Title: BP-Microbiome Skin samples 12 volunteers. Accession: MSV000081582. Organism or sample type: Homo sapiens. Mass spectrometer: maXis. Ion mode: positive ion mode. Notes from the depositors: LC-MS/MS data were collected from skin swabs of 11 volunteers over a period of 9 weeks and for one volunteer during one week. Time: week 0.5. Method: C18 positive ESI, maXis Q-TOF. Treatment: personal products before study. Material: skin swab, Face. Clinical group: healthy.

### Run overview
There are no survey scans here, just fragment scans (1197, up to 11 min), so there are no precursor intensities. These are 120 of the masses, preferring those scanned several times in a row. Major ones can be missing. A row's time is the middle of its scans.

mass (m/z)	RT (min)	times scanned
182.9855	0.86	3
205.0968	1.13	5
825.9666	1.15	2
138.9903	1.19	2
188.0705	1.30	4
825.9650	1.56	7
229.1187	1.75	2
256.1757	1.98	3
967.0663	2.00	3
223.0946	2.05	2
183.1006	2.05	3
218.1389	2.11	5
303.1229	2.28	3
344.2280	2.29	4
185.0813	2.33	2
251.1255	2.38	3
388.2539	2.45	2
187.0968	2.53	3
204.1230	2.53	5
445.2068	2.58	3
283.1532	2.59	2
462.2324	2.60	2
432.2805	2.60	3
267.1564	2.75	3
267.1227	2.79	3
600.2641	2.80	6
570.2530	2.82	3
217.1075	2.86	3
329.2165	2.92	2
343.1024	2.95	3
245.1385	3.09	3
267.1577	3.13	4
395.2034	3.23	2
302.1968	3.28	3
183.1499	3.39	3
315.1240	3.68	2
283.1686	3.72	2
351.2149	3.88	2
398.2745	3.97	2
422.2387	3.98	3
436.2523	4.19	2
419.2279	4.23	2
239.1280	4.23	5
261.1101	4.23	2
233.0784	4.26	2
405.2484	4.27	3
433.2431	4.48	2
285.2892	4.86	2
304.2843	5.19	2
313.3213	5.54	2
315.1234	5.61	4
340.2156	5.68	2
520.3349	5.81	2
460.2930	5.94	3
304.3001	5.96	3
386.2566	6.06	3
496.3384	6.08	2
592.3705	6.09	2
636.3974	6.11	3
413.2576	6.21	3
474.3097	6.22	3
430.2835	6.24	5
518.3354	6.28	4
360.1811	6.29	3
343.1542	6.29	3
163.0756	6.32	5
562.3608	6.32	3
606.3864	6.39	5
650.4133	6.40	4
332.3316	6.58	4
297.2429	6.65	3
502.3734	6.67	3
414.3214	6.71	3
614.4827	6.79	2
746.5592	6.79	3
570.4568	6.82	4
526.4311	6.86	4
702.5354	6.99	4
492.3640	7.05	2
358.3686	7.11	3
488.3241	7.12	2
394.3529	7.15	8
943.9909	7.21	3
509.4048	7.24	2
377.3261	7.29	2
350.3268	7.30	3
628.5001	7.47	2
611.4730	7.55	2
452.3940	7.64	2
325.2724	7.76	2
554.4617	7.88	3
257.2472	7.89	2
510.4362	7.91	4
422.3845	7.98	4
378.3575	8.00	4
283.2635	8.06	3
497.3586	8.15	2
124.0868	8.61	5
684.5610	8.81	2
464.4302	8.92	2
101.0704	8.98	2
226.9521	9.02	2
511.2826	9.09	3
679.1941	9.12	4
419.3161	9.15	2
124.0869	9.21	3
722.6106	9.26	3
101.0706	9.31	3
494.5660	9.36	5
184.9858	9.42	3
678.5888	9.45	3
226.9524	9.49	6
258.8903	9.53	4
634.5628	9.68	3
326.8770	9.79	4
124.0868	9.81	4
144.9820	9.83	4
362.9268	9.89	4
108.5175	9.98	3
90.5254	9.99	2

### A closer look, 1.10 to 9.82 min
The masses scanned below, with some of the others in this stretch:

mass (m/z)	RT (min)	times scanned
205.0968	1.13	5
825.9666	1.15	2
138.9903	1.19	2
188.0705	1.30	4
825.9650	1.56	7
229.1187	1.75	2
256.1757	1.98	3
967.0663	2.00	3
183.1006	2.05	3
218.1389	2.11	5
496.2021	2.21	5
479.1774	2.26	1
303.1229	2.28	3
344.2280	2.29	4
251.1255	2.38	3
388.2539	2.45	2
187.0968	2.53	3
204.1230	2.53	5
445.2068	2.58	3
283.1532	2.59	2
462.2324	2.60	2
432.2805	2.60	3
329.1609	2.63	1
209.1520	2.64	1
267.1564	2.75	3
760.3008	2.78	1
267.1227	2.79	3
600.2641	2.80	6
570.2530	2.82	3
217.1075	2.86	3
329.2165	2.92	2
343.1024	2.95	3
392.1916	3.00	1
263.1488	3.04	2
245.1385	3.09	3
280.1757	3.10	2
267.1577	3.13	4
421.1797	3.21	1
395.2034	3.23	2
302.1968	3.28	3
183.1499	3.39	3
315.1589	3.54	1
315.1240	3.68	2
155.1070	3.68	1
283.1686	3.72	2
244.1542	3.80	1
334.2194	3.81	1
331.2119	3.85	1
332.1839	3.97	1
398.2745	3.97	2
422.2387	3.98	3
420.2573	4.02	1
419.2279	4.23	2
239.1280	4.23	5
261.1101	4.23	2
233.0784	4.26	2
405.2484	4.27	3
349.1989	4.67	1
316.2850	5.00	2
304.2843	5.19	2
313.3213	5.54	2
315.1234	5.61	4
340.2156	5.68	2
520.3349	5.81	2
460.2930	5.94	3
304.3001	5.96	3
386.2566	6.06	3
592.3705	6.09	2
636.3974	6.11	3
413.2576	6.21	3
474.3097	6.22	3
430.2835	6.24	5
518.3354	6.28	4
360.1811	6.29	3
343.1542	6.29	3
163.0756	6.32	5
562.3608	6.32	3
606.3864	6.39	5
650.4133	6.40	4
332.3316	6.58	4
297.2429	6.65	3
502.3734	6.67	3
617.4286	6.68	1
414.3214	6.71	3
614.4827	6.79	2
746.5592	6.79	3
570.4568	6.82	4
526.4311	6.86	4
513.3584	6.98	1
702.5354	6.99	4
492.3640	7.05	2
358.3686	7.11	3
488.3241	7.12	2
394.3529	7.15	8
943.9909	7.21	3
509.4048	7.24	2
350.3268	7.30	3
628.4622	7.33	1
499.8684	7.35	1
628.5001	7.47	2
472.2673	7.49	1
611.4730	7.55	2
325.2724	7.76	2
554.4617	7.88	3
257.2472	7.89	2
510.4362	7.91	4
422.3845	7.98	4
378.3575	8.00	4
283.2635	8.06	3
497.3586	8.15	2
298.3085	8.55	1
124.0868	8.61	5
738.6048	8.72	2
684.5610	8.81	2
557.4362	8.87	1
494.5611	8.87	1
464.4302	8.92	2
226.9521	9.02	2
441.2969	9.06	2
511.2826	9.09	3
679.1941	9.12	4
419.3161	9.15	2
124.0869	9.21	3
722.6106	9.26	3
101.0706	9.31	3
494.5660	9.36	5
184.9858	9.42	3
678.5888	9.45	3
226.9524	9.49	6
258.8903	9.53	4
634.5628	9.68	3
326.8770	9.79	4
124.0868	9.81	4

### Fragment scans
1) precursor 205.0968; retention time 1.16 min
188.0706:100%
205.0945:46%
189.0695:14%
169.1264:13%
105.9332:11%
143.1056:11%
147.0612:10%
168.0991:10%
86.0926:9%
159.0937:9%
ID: Composition C11H13N2O2+; not identified further.
Assigned peaks:
205.0945 = C11H13N2O2+ precursor
188.0706 = C11H10NO2+ loss of NH3

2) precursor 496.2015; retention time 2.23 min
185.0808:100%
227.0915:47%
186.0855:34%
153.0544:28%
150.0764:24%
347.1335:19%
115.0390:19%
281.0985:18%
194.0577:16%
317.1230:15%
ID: Composition C20H34NO13+; not identified further.
Assigned peaks:
347.1335 = C15H23O9+
317.1230 = C14H21O8+
227.0915 = C11H15O5+
185.0808 = C9H13O4+
153.0544 = C8H9O3+
150.0764 = C5H12NO4+
115.0390 = C5H7O3+

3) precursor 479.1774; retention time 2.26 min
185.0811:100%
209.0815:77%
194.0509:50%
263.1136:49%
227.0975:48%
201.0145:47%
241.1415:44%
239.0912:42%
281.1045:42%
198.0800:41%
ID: Composition C20H31O13+; not identified further. This scan alone may not settle the call. Much of the strong signal is not assigned to this ion.

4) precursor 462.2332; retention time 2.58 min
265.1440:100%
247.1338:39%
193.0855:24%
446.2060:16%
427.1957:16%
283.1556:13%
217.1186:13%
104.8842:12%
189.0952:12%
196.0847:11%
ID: Composition C21H36NO10+; not identified further.
Assigned peaks:
427.1957 = C21H31O9+ loss of H2O + NH3
283.1556 = C15H23O5+
265.1440 = C15H21O4+
247.1338 = C15H19O3+
193.0855 = C11H13O3+
Structure candidates for C21H32O10 [M+NH4]+, most likely first:
dihydrophaseic acid 4-O-glucoside, CC(C=CC1(O)C2(C)COC1(C)CC(OC1OC(CO)C(O)C(O)C1O)C2)=CC(=O)O: 13%
none of these: 87%

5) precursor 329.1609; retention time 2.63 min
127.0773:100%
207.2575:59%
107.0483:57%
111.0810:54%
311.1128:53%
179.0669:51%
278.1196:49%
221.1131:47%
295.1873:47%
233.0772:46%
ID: Unassigned.

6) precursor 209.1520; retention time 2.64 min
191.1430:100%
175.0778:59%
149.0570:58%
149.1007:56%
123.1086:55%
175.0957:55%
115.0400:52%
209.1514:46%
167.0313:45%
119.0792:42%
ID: Tentative composition C13H21O2+. This scan alone may not settle the call. Much of the strong signal is not assigned to this ion.

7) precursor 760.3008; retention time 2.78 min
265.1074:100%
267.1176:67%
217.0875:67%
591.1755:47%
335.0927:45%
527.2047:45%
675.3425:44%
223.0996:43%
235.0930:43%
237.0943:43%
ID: Composition C34H50NO18+; not identified further. Likely class: Lignan glycosides.
Assigned peaks:
335.0927 = C20H15O5+
267.1176 = C21H15+
265.1074 = C14H17O5+
217.0875 = C13H13O3+

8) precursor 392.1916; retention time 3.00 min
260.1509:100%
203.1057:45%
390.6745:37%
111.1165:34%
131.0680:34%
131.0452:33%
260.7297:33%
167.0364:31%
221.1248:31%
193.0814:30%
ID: Mass differences fit C5H8O4 to 260.1509. Small ions: 111.1165 C8H15+.

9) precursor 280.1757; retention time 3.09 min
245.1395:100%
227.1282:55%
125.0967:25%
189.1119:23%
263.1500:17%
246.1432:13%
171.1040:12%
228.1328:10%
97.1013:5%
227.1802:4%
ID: C12H22O6, [M+NH4]+: MG 9:1;O2 or an isomer (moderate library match). The places of the oxygens and of any double bond are not determined.
Assigned peaks:
245.1395 = C12H21O5+ loss of H2O + NH3
227.1282 = C12H19O4+ loss of 2 H2O + NH3
125.0967 = C8H13O+

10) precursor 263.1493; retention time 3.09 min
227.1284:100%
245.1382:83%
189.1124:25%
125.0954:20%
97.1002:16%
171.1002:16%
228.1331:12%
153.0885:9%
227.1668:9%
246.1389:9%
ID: Elutes with scan 9, and the two masses fit one molecule, C12H22O6, as [M+NH4]+ there and [M+H]+ here. The ion is then C12H23O6+.
Assigned peaks:
245.1382 = C12H21O5+ loss of H2O
227.1284 = C12H19O4+ loss of 2 H2O
189.1124 = C9H17O4+ loss of C3H6O2
171.1002 = C9H15O3+ loss of C3H8O3
125.0954 = C8H13O+
97.1002 = C7H13+

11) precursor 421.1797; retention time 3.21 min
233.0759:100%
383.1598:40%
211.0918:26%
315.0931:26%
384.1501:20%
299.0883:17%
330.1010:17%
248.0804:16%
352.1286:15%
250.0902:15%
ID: Not annotated.

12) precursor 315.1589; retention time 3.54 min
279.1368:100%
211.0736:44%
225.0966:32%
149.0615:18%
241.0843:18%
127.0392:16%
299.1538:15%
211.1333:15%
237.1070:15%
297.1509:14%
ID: Composition C19H23O4+; not identified further.
Assigned peaks:
297.1509 = C19H21O3+ loss of H2O
279.1368 = C19H19O2+ loss of 2 H2O
241.0843 = C15H13O3+ loss of C4H10O
211.1333 = C12H19O3+
211.0736 = C14H11O2+
127.0392 = C6H7O3+

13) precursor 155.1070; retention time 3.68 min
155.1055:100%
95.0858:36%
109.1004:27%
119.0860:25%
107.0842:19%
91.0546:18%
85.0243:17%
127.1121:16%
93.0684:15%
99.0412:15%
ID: Composition C9H15O2+; not identified further.
Assigned peaks:
155.1055 = C9H15O2+ precursor
127.1121 = C8H15O+ loss of CO
119.0860 = C9H11+ loss of 2 H2O
109.1004 = C8H13+ loss of CH2O2
107.0842 = C8H11+ loss of CH4O2
95.0858 = C7H11+ loss of C2H4O2
93.0684 = C7H9+ loss of C2H6O2
91.0546 = C7H7+
Structure candidates for C9H14O2 [M+H]+, most likely first:
2-oxabicyclo[4.2.2]decan-3-one, O=C1CCC2CCC(CC2)O1: 17%
Godecke, O=C1CC2(CCCCC2)CO1: 10%
Octahydrocoumarin, trans-(-)-, O=C1CCC2CCCCC2O1: 10%
8-methyl-2-oxaspiro[4.4]nonan-3-one, CC1CCC2(COC(=O)C2)C1: 5%
none of these: 58%

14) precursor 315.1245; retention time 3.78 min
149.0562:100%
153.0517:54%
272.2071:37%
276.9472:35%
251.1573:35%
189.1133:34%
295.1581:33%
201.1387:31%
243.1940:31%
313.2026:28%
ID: Tentative composition C18H19O5+. This scan alone may not settle the call. Much of the strong signal is not assigned to this ion.

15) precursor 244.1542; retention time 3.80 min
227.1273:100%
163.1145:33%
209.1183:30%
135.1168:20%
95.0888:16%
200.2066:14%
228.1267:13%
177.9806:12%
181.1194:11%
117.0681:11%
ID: Composition C12H22NO4+; not identified further.
Assigned peaks:
227.1273 = C12H19O4+ loss of NH3
209.1183 = C12H17O3+ loss of H2O + NH3
135.1168 = C10H15+

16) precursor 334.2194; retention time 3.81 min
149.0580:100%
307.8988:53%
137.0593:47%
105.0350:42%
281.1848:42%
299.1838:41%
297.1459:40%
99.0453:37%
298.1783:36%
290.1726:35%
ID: Mass differences fit H2O + NH3 to 299.1838. Small ions: 99.0453 C5H7O2+.

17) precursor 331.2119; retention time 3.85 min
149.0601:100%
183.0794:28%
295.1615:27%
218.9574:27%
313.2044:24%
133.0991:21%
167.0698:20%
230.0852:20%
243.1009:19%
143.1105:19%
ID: Candidate ion formulas, none certain: C18H27N4O2+ 0.17.

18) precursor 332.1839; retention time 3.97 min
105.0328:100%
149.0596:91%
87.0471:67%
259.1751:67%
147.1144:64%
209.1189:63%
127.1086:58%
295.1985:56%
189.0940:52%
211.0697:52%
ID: Tentative composition C19H26NO4+. This scan alone may not settle the call. Much of the strong signal is not assigned to this ion.

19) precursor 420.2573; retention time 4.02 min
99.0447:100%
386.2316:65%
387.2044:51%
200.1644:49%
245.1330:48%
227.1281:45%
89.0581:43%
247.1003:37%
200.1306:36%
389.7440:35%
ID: Small ions: 89.0581 C4H9O2+. Possible markers: 89.0581 (polyethylene glycol unit).

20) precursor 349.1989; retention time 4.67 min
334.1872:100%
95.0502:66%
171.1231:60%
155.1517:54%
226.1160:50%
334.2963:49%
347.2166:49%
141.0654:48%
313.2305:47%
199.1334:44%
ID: Tentative composition C18H30NaO5+. This ion alone may not settle the call. Much of the strong signal is not assigned to this ion.

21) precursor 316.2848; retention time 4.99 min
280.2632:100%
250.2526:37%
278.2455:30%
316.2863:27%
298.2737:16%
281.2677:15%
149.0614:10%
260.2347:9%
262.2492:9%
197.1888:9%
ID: Composition C18H38NO3+; not identified further.
Assigned peaks:
316.2863 = C18H38NO3+ precursor
298.2737 = C18H36NO2+ loss of H2O
280.2632 = C18H34NO+ loss of 2 H2O
250.2526 = C17H32N+
197.1888 = C13H25O+
Structure candidates, most likely first:
FA 18:1+1O, CCCCCCCCC1OC1CCCCCCCC(=O)O as [M+NH4]+: 9%
Prosopine, CC(O)CCCCCCCCCCC1CCC(O)C(CO)N1 as [M+H]+: 3%
none of these: 88%

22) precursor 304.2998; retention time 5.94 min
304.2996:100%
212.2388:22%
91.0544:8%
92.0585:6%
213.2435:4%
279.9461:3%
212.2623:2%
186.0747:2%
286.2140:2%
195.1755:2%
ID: Composition C21H38N+; not identified further.
Assigned peaks:
304.2996 = C21H38N+ precursor
212.2388 = C14H30N+ loss of C7H8
91.0544 = C7H7+

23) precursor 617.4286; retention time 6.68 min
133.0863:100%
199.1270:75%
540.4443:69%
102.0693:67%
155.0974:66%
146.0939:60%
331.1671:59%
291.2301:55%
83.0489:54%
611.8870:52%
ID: Tentative composition C33H61O10+. This ion alone may not settle the call. Much of the strong signal is not assigned to this ion.

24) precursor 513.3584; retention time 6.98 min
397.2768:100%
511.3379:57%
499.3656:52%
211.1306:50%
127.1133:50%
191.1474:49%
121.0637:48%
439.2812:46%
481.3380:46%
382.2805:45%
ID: Tentative composition C32H49O5+. Much of the strong signal is not assigned to this ion.

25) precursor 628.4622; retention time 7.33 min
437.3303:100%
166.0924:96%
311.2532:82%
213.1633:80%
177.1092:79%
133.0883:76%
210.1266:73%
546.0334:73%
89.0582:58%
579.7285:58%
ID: Tentative composition C31H66NO11+. This spectrum alone may not be enough to confirm it.

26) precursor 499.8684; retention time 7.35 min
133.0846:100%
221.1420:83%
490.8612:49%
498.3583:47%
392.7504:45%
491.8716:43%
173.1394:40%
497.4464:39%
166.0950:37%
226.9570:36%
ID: Unknown.

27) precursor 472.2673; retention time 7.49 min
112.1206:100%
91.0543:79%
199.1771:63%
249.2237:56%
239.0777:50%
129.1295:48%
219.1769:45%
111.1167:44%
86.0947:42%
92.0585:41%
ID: Tentative composition C27H38NO6+. This scan alone may not settle the call. Much of the strong signal is not assigned to this ion.

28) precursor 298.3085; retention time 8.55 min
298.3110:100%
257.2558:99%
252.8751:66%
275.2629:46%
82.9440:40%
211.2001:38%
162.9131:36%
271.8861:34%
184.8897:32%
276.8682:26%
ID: Tentative composition C19H40NO+. This scan alone may not settle the call. Much of the strong signal is not assigned to this ion.

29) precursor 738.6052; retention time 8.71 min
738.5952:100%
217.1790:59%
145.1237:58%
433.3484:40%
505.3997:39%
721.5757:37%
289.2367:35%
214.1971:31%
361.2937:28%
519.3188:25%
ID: Tentative composition C47H80NO5+.

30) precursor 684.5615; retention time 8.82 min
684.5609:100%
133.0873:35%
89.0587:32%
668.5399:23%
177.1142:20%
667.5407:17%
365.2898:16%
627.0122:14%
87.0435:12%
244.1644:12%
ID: Tentative composition C36H78NO10+.

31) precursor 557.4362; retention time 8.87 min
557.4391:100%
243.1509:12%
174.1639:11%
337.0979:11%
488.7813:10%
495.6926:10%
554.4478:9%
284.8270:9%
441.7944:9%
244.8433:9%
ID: Tentative composition C30H62NaO7+. This ion alone may not settle the call.

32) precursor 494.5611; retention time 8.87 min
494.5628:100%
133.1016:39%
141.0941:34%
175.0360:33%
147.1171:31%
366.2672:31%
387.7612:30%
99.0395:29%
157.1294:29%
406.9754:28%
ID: Tentative composition C34H72N+. This scan alone may not settle the call. Much of the strong signal is not assigned to this ion.

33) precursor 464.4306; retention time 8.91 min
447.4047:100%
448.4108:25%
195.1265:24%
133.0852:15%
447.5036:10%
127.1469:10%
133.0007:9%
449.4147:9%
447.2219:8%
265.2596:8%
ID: Tentative composition C26H58NO5+.
Assigned peaks:
447.4047 = C26H55O5+ loss of NH3
127.1469 = C9H19+
Structure candidates for C26H54O5 [M+NH4]+, most likely first:
2-[2-[2-(2-octadecoxyethoxy)ethoxy]ethoxy]ethanol, CCCCCCCCCCCCCCCCCCOCCOCCOCCOCCO: 38%
none of these: 62%

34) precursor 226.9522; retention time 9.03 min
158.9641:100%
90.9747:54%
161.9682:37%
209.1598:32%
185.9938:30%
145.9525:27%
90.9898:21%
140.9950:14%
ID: Likely salt cluster ion.

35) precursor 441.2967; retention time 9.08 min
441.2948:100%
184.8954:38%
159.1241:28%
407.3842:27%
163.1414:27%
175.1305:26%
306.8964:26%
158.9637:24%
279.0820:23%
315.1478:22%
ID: Tentative composition C26H42NaO4+. This ion alone may not settle the call. Much of the strong signal is not assigned to this ion.

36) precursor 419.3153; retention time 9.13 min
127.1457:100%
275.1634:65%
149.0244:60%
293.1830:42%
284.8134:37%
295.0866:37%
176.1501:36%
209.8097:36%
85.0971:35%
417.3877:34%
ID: Likely formula C26H42O4 ([M+H]+, ion C26H43O4+). Much of the strong signal is not assigned to this ion.

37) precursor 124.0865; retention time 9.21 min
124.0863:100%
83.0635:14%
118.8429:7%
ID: Composition C6H10N3+; not identified further. This scan alone may not settle the call.

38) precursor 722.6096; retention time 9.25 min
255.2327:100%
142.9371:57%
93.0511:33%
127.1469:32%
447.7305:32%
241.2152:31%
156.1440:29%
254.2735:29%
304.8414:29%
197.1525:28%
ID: Small ions: 127.1469 C9H19+.

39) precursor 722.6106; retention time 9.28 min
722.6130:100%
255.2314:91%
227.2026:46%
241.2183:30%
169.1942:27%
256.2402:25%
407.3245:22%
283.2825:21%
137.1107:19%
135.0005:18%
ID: Small ions: 169.1942 C12H25+.

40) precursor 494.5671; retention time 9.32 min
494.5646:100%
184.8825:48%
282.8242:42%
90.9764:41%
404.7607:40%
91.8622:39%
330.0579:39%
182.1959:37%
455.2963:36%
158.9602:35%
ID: Tentative composition C34H72N+. This scan alone may not settle the call. Much of the strong signal is not assigned to this ion.

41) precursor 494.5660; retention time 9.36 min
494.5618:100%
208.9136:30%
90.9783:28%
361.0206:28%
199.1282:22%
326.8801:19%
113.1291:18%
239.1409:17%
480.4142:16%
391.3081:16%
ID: Tentative composition C34H72N+. This scan alone may not settle the call. Much of the strong signal is not assigned to this ion.

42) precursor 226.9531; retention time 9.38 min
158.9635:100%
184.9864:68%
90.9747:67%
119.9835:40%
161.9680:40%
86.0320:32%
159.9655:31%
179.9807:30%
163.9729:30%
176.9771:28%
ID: Likely salt cluster ion. This scan alone may not settle the call.

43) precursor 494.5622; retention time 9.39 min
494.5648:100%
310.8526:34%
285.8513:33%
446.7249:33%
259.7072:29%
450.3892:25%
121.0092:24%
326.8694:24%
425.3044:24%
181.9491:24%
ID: Tentative composition C34H72N+. This scan alone may not settle the call. Much of the strong signal is not assigned to this ion.

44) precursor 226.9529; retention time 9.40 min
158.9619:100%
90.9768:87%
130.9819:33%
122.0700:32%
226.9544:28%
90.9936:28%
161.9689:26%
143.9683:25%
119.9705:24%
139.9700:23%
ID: Likely salt cluster ion. This scan alone may not settle the call.

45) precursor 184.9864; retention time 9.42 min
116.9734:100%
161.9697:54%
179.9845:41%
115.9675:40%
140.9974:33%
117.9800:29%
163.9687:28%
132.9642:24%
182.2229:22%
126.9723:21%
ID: Likely inorganic or metal-containing ion. This scan alone may not settle the call.

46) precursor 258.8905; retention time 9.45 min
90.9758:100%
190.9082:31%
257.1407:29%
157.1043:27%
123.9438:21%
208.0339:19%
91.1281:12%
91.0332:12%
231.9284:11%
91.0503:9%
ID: Likely inorganic or metal-containing ion. This scan alone may not settle the call.

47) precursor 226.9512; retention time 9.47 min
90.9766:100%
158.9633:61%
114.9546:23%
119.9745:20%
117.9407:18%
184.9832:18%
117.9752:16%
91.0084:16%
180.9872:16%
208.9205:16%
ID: Likely salt cluster ion. This scan alone may not settle the call.

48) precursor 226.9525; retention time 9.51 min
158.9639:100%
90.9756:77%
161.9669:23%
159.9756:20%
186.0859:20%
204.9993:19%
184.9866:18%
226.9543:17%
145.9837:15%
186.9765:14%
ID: Likely salt cluster ion.

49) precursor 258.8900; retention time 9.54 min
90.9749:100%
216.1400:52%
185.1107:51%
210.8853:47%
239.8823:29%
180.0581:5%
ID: Likely inorganic or metal-containing ion. This scan alone may not settle the call.

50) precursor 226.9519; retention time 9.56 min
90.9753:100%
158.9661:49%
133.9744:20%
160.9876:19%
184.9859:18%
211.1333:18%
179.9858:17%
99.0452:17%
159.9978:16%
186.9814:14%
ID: Likely salt cluster ion. This scan alone may not settle the call.

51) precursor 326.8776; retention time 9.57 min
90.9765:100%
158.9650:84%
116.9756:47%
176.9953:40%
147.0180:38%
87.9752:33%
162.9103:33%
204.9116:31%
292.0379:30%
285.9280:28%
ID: Likely inorganic or metal-containing ion. This scan alone may not settle the call.

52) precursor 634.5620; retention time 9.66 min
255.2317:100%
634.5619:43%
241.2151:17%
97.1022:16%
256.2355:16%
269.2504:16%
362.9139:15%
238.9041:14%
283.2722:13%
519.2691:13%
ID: Small ions: 97.1022 C7H13+.

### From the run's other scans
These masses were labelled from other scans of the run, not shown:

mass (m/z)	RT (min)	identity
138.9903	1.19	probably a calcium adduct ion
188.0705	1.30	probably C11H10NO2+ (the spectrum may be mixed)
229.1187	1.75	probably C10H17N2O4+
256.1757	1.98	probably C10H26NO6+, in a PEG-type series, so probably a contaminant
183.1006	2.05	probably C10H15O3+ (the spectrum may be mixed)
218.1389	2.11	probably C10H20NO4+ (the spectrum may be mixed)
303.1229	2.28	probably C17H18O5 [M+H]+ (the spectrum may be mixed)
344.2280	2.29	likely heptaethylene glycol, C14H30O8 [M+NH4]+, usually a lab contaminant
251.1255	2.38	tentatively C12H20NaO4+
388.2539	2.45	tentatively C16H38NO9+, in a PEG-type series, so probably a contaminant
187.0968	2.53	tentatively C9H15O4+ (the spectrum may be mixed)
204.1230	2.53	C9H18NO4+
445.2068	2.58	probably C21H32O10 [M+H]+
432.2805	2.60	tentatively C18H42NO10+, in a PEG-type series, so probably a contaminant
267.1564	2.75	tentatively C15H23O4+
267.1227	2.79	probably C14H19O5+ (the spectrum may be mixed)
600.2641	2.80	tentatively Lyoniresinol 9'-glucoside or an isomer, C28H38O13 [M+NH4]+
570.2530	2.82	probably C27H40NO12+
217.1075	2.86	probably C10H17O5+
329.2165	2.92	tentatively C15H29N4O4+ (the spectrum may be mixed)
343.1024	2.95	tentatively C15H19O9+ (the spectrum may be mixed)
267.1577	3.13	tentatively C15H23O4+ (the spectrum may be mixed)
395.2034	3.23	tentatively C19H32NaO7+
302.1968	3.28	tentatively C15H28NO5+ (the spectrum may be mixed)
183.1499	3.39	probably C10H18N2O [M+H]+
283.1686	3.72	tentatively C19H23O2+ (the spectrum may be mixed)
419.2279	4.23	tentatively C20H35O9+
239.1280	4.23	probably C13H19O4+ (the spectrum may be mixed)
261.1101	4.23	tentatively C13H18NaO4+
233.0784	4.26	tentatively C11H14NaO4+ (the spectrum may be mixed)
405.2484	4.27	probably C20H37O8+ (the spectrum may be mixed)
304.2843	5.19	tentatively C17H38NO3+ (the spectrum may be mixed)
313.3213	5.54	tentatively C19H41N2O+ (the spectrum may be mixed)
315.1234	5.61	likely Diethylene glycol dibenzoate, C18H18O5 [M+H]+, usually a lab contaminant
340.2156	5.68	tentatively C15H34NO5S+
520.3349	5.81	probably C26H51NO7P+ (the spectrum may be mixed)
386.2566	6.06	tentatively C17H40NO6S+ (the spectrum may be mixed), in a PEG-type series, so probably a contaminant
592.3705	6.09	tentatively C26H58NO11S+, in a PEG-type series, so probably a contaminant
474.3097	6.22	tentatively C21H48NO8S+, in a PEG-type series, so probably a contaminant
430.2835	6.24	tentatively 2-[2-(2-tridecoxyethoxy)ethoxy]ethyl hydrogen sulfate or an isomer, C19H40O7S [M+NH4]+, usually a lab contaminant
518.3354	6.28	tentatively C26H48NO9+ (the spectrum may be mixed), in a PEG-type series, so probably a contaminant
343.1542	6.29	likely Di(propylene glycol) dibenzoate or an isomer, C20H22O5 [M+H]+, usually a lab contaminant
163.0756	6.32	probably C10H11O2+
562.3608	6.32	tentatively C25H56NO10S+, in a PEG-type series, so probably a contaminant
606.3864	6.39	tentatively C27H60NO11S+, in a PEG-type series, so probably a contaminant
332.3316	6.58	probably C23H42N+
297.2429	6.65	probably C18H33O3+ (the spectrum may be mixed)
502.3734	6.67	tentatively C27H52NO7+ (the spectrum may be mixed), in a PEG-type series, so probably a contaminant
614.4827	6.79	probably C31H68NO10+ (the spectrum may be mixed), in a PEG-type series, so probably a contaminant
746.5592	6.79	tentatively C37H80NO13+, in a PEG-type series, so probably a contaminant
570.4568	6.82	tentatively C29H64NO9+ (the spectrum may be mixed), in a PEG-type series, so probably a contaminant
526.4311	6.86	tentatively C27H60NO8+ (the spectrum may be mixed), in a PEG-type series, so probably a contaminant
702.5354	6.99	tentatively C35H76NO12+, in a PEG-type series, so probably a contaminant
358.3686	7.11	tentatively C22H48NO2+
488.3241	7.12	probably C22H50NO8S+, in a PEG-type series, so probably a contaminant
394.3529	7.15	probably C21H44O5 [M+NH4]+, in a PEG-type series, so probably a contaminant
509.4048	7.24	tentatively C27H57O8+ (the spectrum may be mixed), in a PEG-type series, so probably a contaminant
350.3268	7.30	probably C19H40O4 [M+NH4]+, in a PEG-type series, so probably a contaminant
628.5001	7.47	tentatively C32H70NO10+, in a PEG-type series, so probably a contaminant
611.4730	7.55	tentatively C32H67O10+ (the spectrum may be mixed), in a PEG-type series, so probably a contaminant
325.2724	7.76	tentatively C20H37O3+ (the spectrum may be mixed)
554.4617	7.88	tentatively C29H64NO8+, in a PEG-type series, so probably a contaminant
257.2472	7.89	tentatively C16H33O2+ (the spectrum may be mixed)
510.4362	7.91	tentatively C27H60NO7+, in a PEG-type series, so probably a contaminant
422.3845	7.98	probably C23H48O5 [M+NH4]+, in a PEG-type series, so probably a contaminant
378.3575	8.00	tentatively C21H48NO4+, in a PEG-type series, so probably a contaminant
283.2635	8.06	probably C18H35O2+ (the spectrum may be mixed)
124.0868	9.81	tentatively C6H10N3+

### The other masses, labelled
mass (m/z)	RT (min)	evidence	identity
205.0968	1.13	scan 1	C11H13N2O2+
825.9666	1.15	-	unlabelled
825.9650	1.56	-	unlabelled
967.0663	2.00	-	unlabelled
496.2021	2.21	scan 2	C20H34NO13+
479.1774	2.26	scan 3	probably C20H31O13+ (the spectrum may be mixed)
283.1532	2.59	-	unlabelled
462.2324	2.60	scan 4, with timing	probably [M+NH4]+ of the molecule that gives 445.2068 (C21H32O10)
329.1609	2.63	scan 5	unlabelled
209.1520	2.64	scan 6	tentatively C13H21O2+ (the spectrum may be mixed)
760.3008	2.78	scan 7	C34H50NO18+
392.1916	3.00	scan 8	unlabelled
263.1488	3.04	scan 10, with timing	probably [M+H]+ of the molecule that gives 280.1757 (tentatively MG 9:1;O2 or an isomer)
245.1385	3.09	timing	probably [M+H-H2O]+ of the molecule that gives 280.1757 (tentatively MG 9:1;O2 or an isomer)
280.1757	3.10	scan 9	tentatively MG 9:1;O2 or an isomer, C12H22O6 [M+NH4]+
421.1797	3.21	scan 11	unlabelled
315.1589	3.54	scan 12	C19H23O4+
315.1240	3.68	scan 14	tentatively C18H19O5+ (the spectrum may be mixed)
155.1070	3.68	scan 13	C9H15O2+
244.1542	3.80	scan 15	C12H22NO4+
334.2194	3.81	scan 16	unlabelled
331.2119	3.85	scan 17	unlabelled
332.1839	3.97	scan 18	tentatively C19H26NO4+ (the spectrum may be mixed)
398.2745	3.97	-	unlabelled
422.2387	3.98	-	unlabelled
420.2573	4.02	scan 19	unlabelled
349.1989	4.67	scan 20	tentatively C18H30NaO5+ (the spectrum may be mixed)
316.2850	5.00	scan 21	C18H38NO3+
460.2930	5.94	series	probably a PEG-type polymer or detergent, one of a series 44.026 Da apart in neutral mass
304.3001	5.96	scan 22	C21H38N+
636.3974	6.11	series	probably a PEG-type polymer or detergent, one of a series 44.026 Da apart in neutral mass
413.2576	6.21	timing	probably [M+H]+ of the molecule that gives 430.2835 (C19H40O7S), usually a lab contaminant
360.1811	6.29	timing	probably [M+NH4]+ of the molecule that gives 343.1542 (likely Di(propylene glycol) dibenzoate or an isomer), usually a lab contaminant
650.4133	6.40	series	probably a PEG-type polymer or detergent, one of a series 44.026 Da apart in neutral mass
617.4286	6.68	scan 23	tentatively C33H61O10+ (the spectrum may be mixed)
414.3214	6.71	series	probably a PEG-type polymer or detergent, one of a series 44.026 Da apart in neutral mass
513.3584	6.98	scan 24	tentatively C32H49O5+ (the spectrum may be mixed)
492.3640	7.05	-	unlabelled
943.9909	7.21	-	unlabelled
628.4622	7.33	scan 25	tentatively C31H66NO11+
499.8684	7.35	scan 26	unlabelled
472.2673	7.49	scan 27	tentatively C27H38NO6+ (the spectrum may be mixed)
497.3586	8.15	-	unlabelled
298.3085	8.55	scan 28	tentatively C19H40NO+ (the spectrum may be mixed)
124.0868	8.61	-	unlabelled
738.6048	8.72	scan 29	tentatively C47H80NO5+
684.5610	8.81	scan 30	tentatively C36H78NO10+
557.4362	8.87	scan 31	tentatively C30H62NaO7+
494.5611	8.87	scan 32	tentatively C34H72N+ (the spectrum may be mixed)
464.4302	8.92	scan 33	tentatively C26H58NO5+
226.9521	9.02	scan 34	probably a salt cluster ion
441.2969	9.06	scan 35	tentatively C26H42NaO4+ (the spectrum may be mixed)
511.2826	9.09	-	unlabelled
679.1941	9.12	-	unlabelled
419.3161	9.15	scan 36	probably C26H42O4 [M+H]+ (the spectrum may be mixed)
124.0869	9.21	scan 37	probably C6H10N3+
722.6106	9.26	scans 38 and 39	unlabelled
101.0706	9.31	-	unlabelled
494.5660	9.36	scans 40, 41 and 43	tentatively C34H72N+ (the spectrum may be mixed)
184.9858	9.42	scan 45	probably an inorganic or metal-containing ion
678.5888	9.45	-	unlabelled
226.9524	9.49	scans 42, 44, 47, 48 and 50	probably a salt cluster ion
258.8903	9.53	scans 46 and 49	probably an inorganic or metal-containing ion
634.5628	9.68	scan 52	unlabelled
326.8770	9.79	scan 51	probably an inorganic or metal-containing ion

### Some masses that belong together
- At 2.58 min, 2 masses probably come from one molecule, C21H32O10: 445.2068 [M+H]+ and 462.2324 [M+NH4]+.
- At 3.10 min, 3 masses probably come from one molecule, tentatively MG 9:1;O2 or an isomer (C12H22O6): 280.1757 [M+NH4]+, 263.1488 [M+H]+ and 245.1385 [M+H-H2O]+.
- At 6.24 min, 2 masses probably come from one molecule, tentatively 2-[2-(2-tridecoxyethoxy)ethoxy]ethyl hydrogen sulfate or an isomer (C19H40O7S), usually a lab contaminant: 430.2835 [M+NH4]+ and 413.2576 [M+H]+.
- At 6.29 min, 2 masses probably come from one molecule, likely Di(propylene glycol) dibenzoate or an isomer (C20H22O5), usually a lab contaminant: 343.1542 [M+H]+ and 360.1811 [M+NH4]+.